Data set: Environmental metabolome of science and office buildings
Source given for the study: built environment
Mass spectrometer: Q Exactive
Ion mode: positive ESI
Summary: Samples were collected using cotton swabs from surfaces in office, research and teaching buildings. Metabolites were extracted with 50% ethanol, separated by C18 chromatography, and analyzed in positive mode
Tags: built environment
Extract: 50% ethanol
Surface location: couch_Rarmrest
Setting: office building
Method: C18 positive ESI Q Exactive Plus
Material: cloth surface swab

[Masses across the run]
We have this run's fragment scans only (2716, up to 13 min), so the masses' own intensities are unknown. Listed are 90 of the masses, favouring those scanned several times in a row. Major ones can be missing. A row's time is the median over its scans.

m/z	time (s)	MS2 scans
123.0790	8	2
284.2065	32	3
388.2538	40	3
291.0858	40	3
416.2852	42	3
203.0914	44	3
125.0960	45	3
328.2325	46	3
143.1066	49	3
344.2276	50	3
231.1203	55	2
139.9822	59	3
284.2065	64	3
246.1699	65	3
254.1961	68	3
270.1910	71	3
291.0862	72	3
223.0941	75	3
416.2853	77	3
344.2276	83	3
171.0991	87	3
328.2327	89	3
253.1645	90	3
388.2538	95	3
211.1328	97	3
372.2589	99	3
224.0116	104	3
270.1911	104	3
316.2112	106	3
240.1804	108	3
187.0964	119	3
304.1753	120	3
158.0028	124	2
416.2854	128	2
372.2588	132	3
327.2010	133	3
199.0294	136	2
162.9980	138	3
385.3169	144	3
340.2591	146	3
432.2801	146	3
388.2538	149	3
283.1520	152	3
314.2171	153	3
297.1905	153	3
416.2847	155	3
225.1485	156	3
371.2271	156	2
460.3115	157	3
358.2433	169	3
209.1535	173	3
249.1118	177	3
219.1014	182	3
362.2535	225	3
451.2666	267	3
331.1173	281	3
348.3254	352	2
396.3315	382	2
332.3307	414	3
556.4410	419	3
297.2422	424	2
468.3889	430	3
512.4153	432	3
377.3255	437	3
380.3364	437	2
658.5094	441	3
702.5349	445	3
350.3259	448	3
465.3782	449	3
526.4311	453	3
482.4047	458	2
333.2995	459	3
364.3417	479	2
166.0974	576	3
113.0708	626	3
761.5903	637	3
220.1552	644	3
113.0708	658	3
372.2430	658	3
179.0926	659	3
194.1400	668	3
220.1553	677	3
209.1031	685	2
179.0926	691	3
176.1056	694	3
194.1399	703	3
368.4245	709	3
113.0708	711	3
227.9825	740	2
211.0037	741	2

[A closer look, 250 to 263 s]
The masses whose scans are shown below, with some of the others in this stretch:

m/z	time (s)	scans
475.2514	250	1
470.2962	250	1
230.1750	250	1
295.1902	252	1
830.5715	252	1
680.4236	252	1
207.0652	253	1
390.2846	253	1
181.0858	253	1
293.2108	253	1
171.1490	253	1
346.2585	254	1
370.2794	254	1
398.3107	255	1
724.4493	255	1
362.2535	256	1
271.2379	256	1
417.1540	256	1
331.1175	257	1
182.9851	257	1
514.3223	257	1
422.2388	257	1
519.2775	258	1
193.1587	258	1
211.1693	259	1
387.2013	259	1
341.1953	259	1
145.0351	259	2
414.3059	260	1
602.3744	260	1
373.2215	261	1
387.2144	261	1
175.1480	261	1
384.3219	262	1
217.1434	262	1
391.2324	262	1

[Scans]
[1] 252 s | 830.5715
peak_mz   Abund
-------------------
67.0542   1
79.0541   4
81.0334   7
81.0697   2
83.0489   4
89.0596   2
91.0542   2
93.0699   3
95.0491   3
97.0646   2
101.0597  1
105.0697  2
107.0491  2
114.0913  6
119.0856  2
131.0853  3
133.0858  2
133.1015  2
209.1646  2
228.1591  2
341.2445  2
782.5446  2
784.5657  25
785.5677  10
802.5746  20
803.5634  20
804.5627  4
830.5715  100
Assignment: Mass differences fit CO to 802.5746, CH2O2 to 784.5657. By mass alone: 133.1015 C10H13+, 133.0858 C6H13O3+, 131.0853 C10H11+, 119.0856 C9H11+, 114.0913 C6H12NO+, 107.0491 C7H7O+, 105.0697 C8H9+, 97.0646 C6H9O+, 95.0491 C6H7O+, 93.0699 C7H9+, 91.0542 C7H7+, 89.0596 C4H9O2+, 83.0489 C5H7O+, 81.0697 C6H9+, 81.0334 C5H5O+, 79.0541 C6H7+. No confident formula. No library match.

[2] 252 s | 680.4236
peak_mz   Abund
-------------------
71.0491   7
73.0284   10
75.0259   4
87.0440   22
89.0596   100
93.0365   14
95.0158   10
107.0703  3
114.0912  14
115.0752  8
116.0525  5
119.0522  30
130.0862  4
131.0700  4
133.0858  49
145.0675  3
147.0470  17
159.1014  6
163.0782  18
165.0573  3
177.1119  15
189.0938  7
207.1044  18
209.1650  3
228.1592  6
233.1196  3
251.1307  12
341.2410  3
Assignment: By mass alone: 159.1014 C8H15O3+, 133.0858 C6H13O3+, 115.0752 C6H11O2+, 114.0912 C6H12NO+, 89.0596 C4H9O2+, 87.0440 C4H7O2+, 73.0284 C3H5O2+, 71.0491 C4H7O+. No confident formula. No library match.

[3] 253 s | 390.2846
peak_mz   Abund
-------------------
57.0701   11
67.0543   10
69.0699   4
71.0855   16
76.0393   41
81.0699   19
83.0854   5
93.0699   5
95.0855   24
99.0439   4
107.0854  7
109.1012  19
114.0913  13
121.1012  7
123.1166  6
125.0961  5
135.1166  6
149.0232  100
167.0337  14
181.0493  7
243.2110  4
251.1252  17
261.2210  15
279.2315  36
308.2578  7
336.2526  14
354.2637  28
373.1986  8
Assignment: C20H40NO6+; most likely C20H39NO6 as [M+H]+. No structure assigned. A better scan would help confirm this. (p = 0.88).
Fragment ions:
- 354.2637 = C20H36NO4+ loss of 2 H2O
- 336.2526 = C20H34NO3+ loss of 3 H2O
- 308.2578 = C19H34NO2+
- 279.2315 = C18H31O2+
- 261.2210 = C18H29O+
- 243.2110 = C18H27+
- 181.0493 = C9H9O4+
- 167.0337 = C8H7O4+
- 149.0232 = C8H5O3+
- 135.1166 = C10H15+
- 125.0961 = C8H13O+
- 123.1166 = C9H15+
- 121.1012 = C9H13+
- 114.0913 = C6H12NO+
- 109.1012 = C8H13+
- 107.0854 = C8H11+
- 99.0439 = C5H7O2+
- 95.0855 = C7H11+
- 93.0699 = C7H9+
- 83.0854 = C6H11+
- 81.0699 = C6H9+
- 76.0393 = C2H6NO2+
- 71.0855 = C5H11+
- 69.0699 = C5H9+
- 67.0543 = C5H7+
- 57.0701 = C4H9+
Candidates for C20H39NO6 [M+H]+, with the chance of each:
- O=C(O)CNC(=O)CCCCCCCC(O)C(O)CCCCCCCCO (in silico) 10%
- something else 90%

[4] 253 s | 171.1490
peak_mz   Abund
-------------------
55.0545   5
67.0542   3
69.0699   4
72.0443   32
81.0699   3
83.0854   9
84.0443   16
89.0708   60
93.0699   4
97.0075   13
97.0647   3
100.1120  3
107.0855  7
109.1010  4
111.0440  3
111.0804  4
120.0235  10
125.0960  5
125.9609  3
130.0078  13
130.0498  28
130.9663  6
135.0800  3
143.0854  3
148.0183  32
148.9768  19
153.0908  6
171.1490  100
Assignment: C9H19N2O+; most likely C9H18N2O as [M+H]+. No structure assigned. (p = 0.88).
Fragment ions:
- 171.1490 = precursor
- 125.0960 = C8H13O+ loss of CH6N2
- 111.0804 = C7H11O+ loss of C2H8N2
- 109.1010 = C8H13+ loss of CH6N2O
- 107.0855 = C8H11+
- 100.1120 = C6H14N+ loss of C3H5NO
- 97.0647 = C6H9O+ loss of C3H10N2
- 93.0699 = C7H9+
- 89.0708 = C3H9N2O+ loss of C6H10
- 84.0443 = C4H6NO+ loss of C5H13N
- 83.0854 = C6H11+ loss of C3H8N2O
- 81.0699 = C6H9+ loss of C3H10N2O
- 72.0443 = C3H6NO+ loss of C6H13N
- 69.0699 = C5H9+
- 67.0542 = C5H7+
- 55.0545 = C4H7+
Candidates for C9H18N2O [M+H]+, with the chance of each:
- 3-Cyclohexyl-1,1-dimethylurea, CN(C)C(=O)NC1CCCCC1 14%
- something else 86%

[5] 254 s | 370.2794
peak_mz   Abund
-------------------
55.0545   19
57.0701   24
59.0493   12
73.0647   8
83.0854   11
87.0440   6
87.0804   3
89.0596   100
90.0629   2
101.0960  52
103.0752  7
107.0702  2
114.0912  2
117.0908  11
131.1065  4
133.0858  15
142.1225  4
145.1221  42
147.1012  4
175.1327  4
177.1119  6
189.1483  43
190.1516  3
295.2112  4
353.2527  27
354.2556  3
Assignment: C17H40NO7+; most likely C17H36O7 as [M+NH4]+. No structure assigned. (p = 0.97). Likely class: Organooxygen compounds.
Fragment ions:
- 353.2527 = C17H37O7+ loss of NH3
- 295.2112 = C14H31O6+ loss of C3H9NO
- 189.1483 = C10H21O3+
- 177.1119 = C8H17O4+
- 145.1221 = C8H17O2+
- 133.0858 = C6H13O3+
- 117.0908 = C6H13O2+
- 103.0752 = C5H11O2+
- 101.0960 = C6H13O+
- 89.0596 = C4H9O2+
- 87.0440 = C4H7O2+
- 83.0854 = C6H11+
- 73.0647 = C4H9O+
- 59.0493 = C3H7O+
- 57.0701 = C4H9+
- 55.0545 = C4H7+
Candidates for C17H36O7 [M+NH4]+, with the chance of each:
- CCCCOCCOCCOCCCOCCOCCOCCO (in silico) 12%
- CCCCOCCOCCOCCOCCCOCCOCCO (in silico) 5%
- CCCCCOCCOCCOCCOCCOCCOCCO 3%
- something else 80%

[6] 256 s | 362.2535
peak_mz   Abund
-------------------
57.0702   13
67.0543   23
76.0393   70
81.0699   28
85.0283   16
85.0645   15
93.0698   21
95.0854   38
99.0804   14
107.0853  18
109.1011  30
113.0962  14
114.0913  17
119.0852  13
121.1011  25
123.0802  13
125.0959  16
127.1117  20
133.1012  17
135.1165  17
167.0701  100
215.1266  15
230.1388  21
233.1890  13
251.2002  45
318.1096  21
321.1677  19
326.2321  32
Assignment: C18H36NO6+; most likely C18H35NO6 as [M+H]+. No structure assigned. (p = 0.75).
Fragment ions:
- 326.2321 = C18H32NO4+ loss of 2 H2O
- 251.2002 = C16H27O2+
- 233.1890 = C16H25O+
- 230.1388 = C11H20NO4+
- 167.0701 = C9H11O3+
- 135.1165 = C10H15+
- 133.1012 = C10H13+
- 127.1117 = C8H15O+
- 125.0959 = C8H13O+
- 123.0802 = C8H11O+
- 121.1011 = C9H13+
- 119.0852 = C9H11+
- 114.0913 = C6H12NO+
- 113.0962 = C7H13O+
- 109.1011 = C8H13+
- 107.0853 = C8H11+
- 99.0804 = C6H11O+
- 95.0854 = C7H11+
- 93.0698 = C7H9+
- 85.0645 = C5H9O+
- 85.0283 = C4H5O2+
- 81.0699 = C6H9+
- 76.0393 = C2H6NO2+
- 67.0543 = C5H7+
- 57.0702 = C4H9+
Candidates for C18H35NO6 [M+H]+, with the chance of each:
- O=C(O)CNC(=O)CCCCCCCC(O)C(O)CCCCCCO (in silico) 19%
- something else 81%

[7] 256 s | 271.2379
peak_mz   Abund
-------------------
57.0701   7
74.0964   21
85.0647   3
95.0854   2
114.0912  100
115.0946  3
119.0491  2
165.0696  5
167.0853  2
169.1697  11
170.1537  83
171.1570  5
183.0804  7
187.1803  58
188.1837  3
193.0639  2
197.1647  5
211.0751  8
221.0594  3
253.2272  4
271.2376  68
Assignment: C15H31N2O2+; most likely C15H30N2O2 as [M+H]+. No structure assigned. (p = 0.97). Likely class: Fatty Acyls.
Fragment ions:
- 271.2376 = precursor
- 253.2272 = C15H29N2O+ loss of H2O
- 197.1647 = C11H21N2O+ loss of C4H10O
- 187.1803 = C10H23N2O+ loss of C5H8O
- 170.1537 = C10H20NO+
- 169.1697 = C10H21N2+
- 114.0912 = C6H12NO+
- 74.0964 = C4H12N+
- 57.0701 = C4H9+
Candidates for C15H30N2O2 [M+H]+, with the chance of each:
- CC(C)CNC(=O)CCCCCNC(=O)CC(C)C (in silico) 8%
- CCCCNC(=O)CCCCCNC(=O)CCCC (in silico) 4%
- something else 88%

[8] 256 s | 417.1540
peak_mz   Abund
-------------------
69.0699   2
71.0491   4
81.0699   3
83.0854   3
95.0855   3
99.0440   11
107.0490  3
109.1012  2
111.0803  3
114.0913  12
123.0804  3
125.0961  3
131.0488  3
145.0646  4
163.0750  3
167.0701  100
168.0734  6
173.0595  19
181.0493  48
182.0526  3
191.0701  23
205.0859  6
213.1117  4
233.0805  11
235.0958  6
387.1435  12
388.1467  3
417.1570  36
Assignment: [M+H-H2O]+ of C22H26O9; best candidate, uncertain: Ciwujiatone, COc1cc(C(=O)C2COC(c3cc(OC)c(O)c(OC)c3)C2CO)cc(OC)c1O. (p = 0.57).
Fragment ions:
- 417.1570 = precursor
- 387.1435 = C21H23O7+ loss of CH2O
- 235.0958 = C13H15O4+
- 233.0805 = C13H13O4+
- 205.0859 = C12H13O3+
- 191.0701 = C11H11O3+
- 181.0493 = C9H9O4+
- 173.0595 = C11H9O2+
- 167.0701 = C9H11O3+
- 99.0440 = C5H7O2+
Candidates for C22H26O9 [M+H-H2O]+, with the chance of each:
- Ciwujiatone, COc1cc(C(=O)C2COC(c3cc(OC)c(O)c(OC)c3)C2CO)cc(OC)c1O 57%
- COc1cc(C2OCC3C2COC3(O)c2cc(OC)c(O)c(OC)c2)cc(OC)c1O (in silico) 3%
- something else 40%

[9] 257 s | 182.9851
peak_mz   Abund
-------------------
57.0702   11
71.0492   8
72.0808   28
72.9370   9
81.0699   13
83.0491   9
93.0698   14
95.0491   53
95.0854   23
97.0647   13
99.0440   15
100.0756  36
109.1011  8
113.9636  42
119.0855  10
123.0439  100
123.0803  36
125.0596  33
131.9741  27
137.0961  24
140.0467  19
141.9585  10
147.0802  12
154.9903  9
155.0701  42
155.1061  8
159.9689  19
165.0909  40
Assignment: Probably not a sample metabolite as such: iron adduct ion, FeC5H7N2O2+. A better scan would help confirm this. (p = 0.92)

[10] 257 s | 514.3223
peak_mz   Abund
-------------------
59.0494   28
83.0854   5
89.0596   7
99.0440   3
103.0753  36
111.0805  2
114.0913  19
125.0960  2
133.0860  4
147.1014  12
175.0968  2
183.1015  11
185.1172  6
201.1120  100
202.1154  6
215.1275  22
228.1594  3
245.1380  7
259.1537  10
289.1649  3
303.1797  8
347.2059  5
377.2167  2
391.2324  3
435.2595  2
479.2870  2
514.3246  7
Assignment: C23H48NO11+; most likely C23H44O11 as [M+NH4]+. No structure assigned. A better scan would help confirm this. (p = 0.77).
Fragment ions:
- 514.3246 = precursor
- 259.1537 = C13H23O5+
- 245.1380 = C12H21O5+
- 215.1275 = C11H19O4+
- 201.1120 = C10H17O4+
- 185.1172 = C10H17O3+
- 183.1015 = C10H15O3+
- 147.1014 = C7H15O3+
- 103.0753 = C5H11O2+
- 89.0596 = C4H9O2+
- 83.0854 = C6H11+
- 59.0494 = C3H7O+
Candidates for C23H44O11 [M+NH4]+, with the chance of each:
- O=C(O)CCCCCCCC(=O)OCCOCCOCCOCCOCCOCCOCCO (in silico) 11%
- O=C(CCCCCCCC(=O)OCCOCCOCCOCCO)OCCOCCOCCO (in silico) 5%
- something else 84%

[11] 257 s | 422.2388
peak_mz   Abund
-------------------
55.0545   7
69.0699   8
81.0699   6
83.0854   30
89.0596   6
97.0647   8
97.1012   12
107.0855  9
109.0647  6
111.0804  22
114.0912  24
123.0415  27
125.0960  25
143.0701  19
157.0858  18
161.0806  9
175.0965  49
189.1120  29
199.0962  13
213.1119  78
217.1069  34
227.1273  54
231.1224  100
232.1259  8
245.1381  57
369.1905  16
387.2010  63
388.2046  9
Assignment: Composition C19H36NO9+; not identified further. (p = 1.00). Likely class: Glycerolipids.
Fragment ions:
- 387.2010 = C19H31O8+ loss of H2O + NH3
- 369.1905 = C19H29O7+ loss of 2 H2O + NH3
- 245.1381 = C12H21O5+
- 231.1224 = C11H19O5+
- 227.1273 = C12H19O4+
- 217.1069 = C10H17O5+
- 213.1119 = C11H17O4+
- 199.0962 = C10H15O4+
- 189.1120 = C9H17O4+
- 175.0965 = C8H15O4+
- 161.0806 = C7H13O4+
- 157.0858 = C8H13O3+
- 143.0701 = C7H11O3+
- 125.0960 = C8H13O+
- 111.0804 = C7H11O+
- 109.0647 = C7H9O+
- 107.0855 = C8H11+
- 97.1012 = C7H13+
- 97.0647 = C6H9O+
- 89.0596 = C4H9O2+
- 83.0854 = C6H11+
- 81.0699 = C6H9+
- 69.0699 = C5H9+
- 55.0545 = C4H7+

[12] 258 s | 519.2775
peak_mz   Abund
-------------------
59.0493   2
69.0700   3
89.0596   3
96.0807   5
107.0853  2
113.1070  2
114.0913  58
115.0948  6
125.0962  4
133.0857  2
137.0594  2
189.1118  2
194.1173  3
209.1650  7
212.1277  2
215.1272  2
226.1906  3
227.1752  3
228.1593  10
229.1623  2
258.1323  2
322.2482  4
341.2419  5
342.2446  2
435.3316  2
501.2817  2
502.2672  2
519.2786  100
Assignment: Comes out with scan 10, and the two masses fit one molecule, C23H44O11, as [M+NH4]+ there and [M+Na]+ here. So this ion is probably C23H44NaO11+.

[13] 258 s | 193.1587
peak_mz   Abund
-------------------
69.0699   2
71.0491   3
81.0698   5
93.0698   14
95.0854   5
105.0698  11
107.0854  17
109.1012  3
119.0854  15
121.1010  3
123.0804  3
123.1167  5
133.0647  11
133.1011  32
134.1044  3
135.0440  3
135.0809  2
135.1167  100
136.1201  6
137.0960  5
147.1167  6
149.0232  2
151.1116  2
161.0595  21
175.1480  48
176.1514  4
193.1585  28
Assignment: C13H21O+; most likely C13H20O as [M+H]+. No structure assigned. (p = 0.80).
Fragment ions:
- 193.1585 = precursor
- 175.1480 = C13H19+ loss of H2O
- 147.1167 = C11H15+ loss of C2H6O
- 137.0960 = C9H13O+ loss of C4H8
- 135.1167 = C10H15+ loss of C3H6O
- 133.1011 = C10H13+ loss of C3H8O
- 123.1167 = C9H15+ loss of C4H6O
- 119.0854 = C9H11+ loss of C4H10O
- 107.0854 = C8H11+ loss of C5H10O
- 105.0698 = C8H9+ loss of C5H12O
- 95.0854 = C7H11+ loss of C6H10O
- 93.0698 = C7H9+
- 81.0698 = C6H9+
Candidates for C13H20O [M+H]+, with the chance of each:
- Ionone, CC(=O)C=CC1C(C)=CCCC1(C)C 5%
- 1-(3-methyl-6-prop-1-en-2-ylcyclohex-2-en-1-yl)propan-2-one, C=C(C)C1CCC(C)=CC1CC(C)=O 5%
- pseudoionone, CC(=O)C=CC=C(C)CCC=C(C)C 4%
- something else 86%

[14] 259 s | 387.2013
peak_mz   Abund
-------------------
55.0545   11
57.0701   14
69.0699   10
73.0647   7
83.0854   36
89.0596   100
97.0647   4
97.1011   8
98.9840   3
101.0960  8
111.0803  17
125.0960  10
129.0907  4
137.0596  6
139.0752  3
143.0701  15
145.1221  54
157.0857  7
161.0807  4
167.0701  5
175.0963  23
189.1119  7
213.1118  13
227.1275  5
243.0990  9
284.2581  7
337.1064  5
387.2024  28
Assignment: Formula only (level 4): ion C19H31O8+; adduct uncertain.
Fragment ions:
- 387.2024 = precursor
- 227.1275 = C12H19O4+
- 213.1118 = C11H17O4+
- 189.1119 = C9H17O4+
- 175.0963 = C8H15O4+
- 167.0701 = C9H11O3+
- 161.0807 = C7H13O4+
- 157.0857 = C8H13O3+
- 145.1221 = C8H17O2+
- 143.0701 = C7H11O3+
- 137.0596 = C8H9O2+
- 125.0960 = C8H13O+
- 111.0803 = C7H11O+
- 101.0960 = C6H13O+
- 97.1011 = C7H13+
- 89.0596 = C4H9O2+
- 83.0854 = C6H11+
- 73.0647 = C4H9O+
- 69.0699 = C5H9+
- 57.0701 = C4H9+
- 55.0545 = C4H7+

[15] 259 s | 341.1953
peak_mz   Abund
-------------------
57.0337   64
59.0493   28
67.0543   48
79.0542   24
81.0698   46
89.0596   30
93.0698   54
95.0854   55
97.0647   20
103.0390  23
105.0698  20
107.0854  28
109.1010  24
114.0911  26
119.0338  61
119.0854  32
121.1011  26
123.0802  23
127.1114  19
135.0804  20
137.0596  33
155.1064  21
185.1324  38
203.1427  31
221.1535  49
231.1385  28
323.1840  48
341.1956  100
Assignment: Tentative composition C18H29O6+. (p = 0.76).
Fragment ions:
- 341.1956 = precursor
- 323.1840 = C18H27O5+ loss of H2O
- 231.1385 = C15H19O2+
- 221.1535 = C14H21O2+
- 203.1427 = C14H19O+
- 185.1324 = C14H17+
- 155.1064 = C9H15O2+
- 137.0596 = C8H9O2+
- 135.0804 = C9H11O+
- 127.1114 = C8H15O+
- 123.0802 = C8H11O+
- 121.1011 = C9H13+
- 119.0854 = C9H11+
- 119.0338 = C4H7O4+
- 109.1010 = C8H13+
- 107.0854 = C8H11+
- 105.0698 = C8H9+
- 103.0390 = C4H7O3+
- 97.0647 = C6H9O+
- 95.0854 = C7H11+
- 93.0698 = C7H9+
- 89.0596 = C4H9O2+
- 81.0698 = C6H9+
- 79.0542 = C6H7+
- 67.0543 = C5H7+
- 59.0493 = C3H7O+
- 57.0337 = C3H5O+

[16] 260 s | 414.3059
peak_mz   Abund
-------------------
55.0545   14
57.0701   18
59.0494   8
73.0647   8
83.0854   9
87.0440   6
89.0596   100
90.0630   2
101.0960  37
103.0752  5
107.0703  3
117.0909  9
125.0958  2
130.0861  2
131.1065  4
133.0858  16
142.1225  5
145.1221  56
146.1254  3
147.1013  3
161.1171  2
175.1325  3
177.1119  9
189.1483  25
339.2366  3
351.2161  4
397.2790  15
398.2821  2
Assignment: C19H44NO8+; most likely C19H40O8 as [M+NH4]+. No structure assigned. (p = 0.92).
Fragment ions:
- 397.2790 = C19H41O8+ loss of NH3
- 189.1483 = C10H21O3+
- 177.1119 = C8H17O4+
- 145.1221 = C8H17O2+
- 133.0858 = C6H13O3+
- 131.1065 = C7H15O2+
- 117.0909 = C6H13O2+
- 103.0752 = C5H11O2+
- 101.0960 = C6H13O+
- 89.0596 = C4H9O2+
- 87.0440 = C4H7O2+
- 83.0854 = C6H11+
- 73.0647 = C4H9O+
- 59.0494 = C3H7O+
- 57.0701 = C4H9+
- 55.0545 = C4H7+
Candidates for C19H40O8 [M+NH4]+, with the chance of each:
- CCCCOCCOCCOCCOCCOCCOCCOCCOC 11%
- CCCCOCCOCCOCCCOCCOCCOCCOCCO (in silico) 4%
- CCCCCOCCOCCOCCOCCOCCOCCOCCO 3%
- CCCCOCCOCCOCCOCCOCCCOCCOCCO (in silico) 3%
- something else 79%

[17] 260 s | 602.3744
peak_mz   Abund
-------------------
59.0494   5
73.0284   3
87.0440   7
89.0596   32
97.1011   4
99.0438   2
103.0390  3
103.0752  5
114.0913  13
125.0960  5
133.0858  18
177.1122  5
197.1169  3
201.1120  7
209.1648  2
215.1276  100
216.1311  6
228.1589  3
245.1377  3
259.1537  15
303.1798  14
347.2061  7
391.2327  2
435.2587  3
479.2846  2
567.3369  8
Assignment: C27H56NO13+; most likely C27H52O13 as [M+NH4]+. No structure assigned. (p = 0.96).
Fragment ions:
- 567.3369 = C27H51O12+ loss of H2O + NH3
- 303.1798 = C15H27O6+
- 259.1537 = C13H23O5+
- 215.1276 = C11H19O4+
- 201.1120 = C10H17O4+
- 177.1122 = C8H17O4+
- 133.0858 = C6H13O3+
- 125.0960 = C8H13O+
- 103.0752 = C5H11O2+
- 89.0596 = C4H9O2+
- 87.0440 = C4H7O2+
- 59.0494 = C3H7O+
Candidates for C27H52O13 [M+NH4]+, with the chance of each:
- O=C(O)CCCCCCCC(=O)OCCOCCOCCOCCOCCOCCOCCOCCOCCO (in silico) 15%
- O=C(CCCCCCCC(=O)OCCOCCOCCOCCOCCO)OCCOCCOCCOCCO (in silico) 7%
- something else 78%

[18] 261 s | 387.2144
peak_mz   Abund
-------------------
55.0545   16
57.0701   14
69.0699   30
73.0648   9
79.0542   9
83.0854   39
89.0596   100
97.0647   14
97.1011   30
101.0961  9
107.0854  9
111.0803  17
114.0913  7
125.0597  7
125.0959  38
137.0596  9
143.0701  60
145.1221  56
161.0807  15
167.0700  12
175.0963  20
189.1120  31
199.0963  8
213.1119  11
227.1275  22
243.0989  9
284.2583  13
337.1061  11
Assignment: Tentative composition C16H36O8P+. (p = 0.56).
Fragment ions:
- 243.0989 = C8H20O6P+
- 199.0963 = C10H15O4+
- 189.1120 = C9H17O4+
- 175.0963 = C8H15O4+
- 167.0700 = C9H11O3+
- 161.0807 = C7H13O4+
- 145.1221 = C8H17O2+
- 143.0701 = C7H11O3+
- 137.0596 = C8H9O2+
- 125.0959 = C8H13O+
- 125.0597 = C7H9O2+
- 111.0803 = C7H11O+
- 107.0854 = C8H11+
- 101.0961 = C6H13O+
- 97.1011 = C7H13+
- 97.0647 = C6H9O+
- 89.0596 = C4H9O2+
- 83.0854 = C6H11+
- 79.0542 = C6H7+
- 73.0648 = C4H9O+
- 69.0699 = C5H9+
- 57.0701 = C4H9+
- 55.0545 = C4H7+
Candidates for C16H35O8P [M+H]+, with the chance of each:
- bis[2-(2-butoxyethoxy)ethyl] hydrogen phosphate, CCCCOCCOCCOP(=O)(O)OCCOCCOCCCC 38%
- something else 62%

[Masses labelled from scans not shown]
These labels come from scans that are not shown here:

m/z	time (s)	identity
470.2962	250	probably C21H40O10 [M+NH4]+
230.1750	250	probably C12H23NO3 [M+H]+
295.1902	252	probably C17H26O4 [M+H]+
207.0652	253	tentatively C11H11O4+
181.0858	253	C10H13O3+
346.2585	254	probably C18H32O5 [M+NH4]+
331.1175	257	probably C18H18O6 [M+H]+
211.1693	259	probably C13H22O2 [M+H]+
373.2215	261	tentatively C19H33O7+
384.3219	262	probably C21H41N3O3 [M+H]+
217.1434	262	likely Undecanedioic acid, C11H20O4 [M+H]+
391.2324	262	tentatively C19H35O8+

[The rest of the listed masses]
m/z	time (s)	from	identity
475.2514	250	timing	probably [M+Na]+ of the molecule that gives 470.2962 (C21H40O10)
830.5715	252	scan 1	no label
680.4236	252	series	probably a PEG-type polymer or detergent, in a series 44.026 Da apart in neutral mass
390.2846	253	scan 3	probably C20H39NO6 [M+H]+
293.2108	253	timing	probably [M+H-2H2O]+ of the molecule that gives 346.2585 (C18H32O5)
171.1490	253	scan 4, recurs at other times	probably C9H18N2O [M+H]+ (perhaps background, or a peak's tail)
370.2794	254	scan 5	probably C17H36O7 [M+NH4]+
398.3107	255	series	probably a PEG-type polymer or detergent, in a series 44.026 Da apart in neutral mass
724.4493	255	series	probably a PEG-type polymer or detergent, in a series 44.026 Da apart in neutral mass
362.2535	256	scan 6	probably C18H35NO6 [M+H]+
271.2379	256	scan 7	probably C15H30N2O2 [M+H]+
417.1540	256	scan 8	tentatively Ciwujiatone, C22H26O9 [M+H-H2O]+
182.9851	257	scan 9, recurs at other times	probably an iron adduct ion (perhaps background, or a peak's tail)
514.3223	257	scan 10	probably C23H44O11 [M+NH4]+
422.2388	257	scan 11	C19H36NO9+
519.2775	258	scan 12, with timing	probably [M+Na]+ of the molecule that gives 514.3223 (C23H44O11)
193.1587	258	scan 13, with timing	probably [M+H-H2O]+ of the molecule that gives 211.1693 (C13H22O2)
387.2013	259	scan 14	C19H31O8+
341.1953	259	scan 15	tentatively C18H29O6+
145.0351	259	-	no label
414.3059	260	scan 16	probably C19H40O8 [M+NH4]+
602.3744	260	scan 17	probably C27H52O13 [M+NH4]+
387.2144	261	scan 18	tentatively C16H36O8P+
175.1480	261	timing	probably [M+H-2H2O]+ of the molecule that gives 211.1693 (C13H22O2)

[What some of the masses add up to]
- At 250 s, 2 masses probably come from one molecule, C21H40O10: 470.2962 [M+NH4]+ and 475.2514 [M+Na]+.
- At 254 s, 2 masses probably come from one molecule, C18H32O5: 346.2585 [M+NH4]+ and 293.2108 [M+H-2H2O]+.
- At 257 s, 2 masses probably come from one molecule, C23H44O11: 514.3223 [M+NH4]+ and 519.2775 [M+Na]+.
- At 259 s, 3 masses probably come from one molecule, C13H22O2: 211.1693 [M+H]+, 193.1587 [M+H-H2O]+ and 175.1480 [M+H-2H2O]+.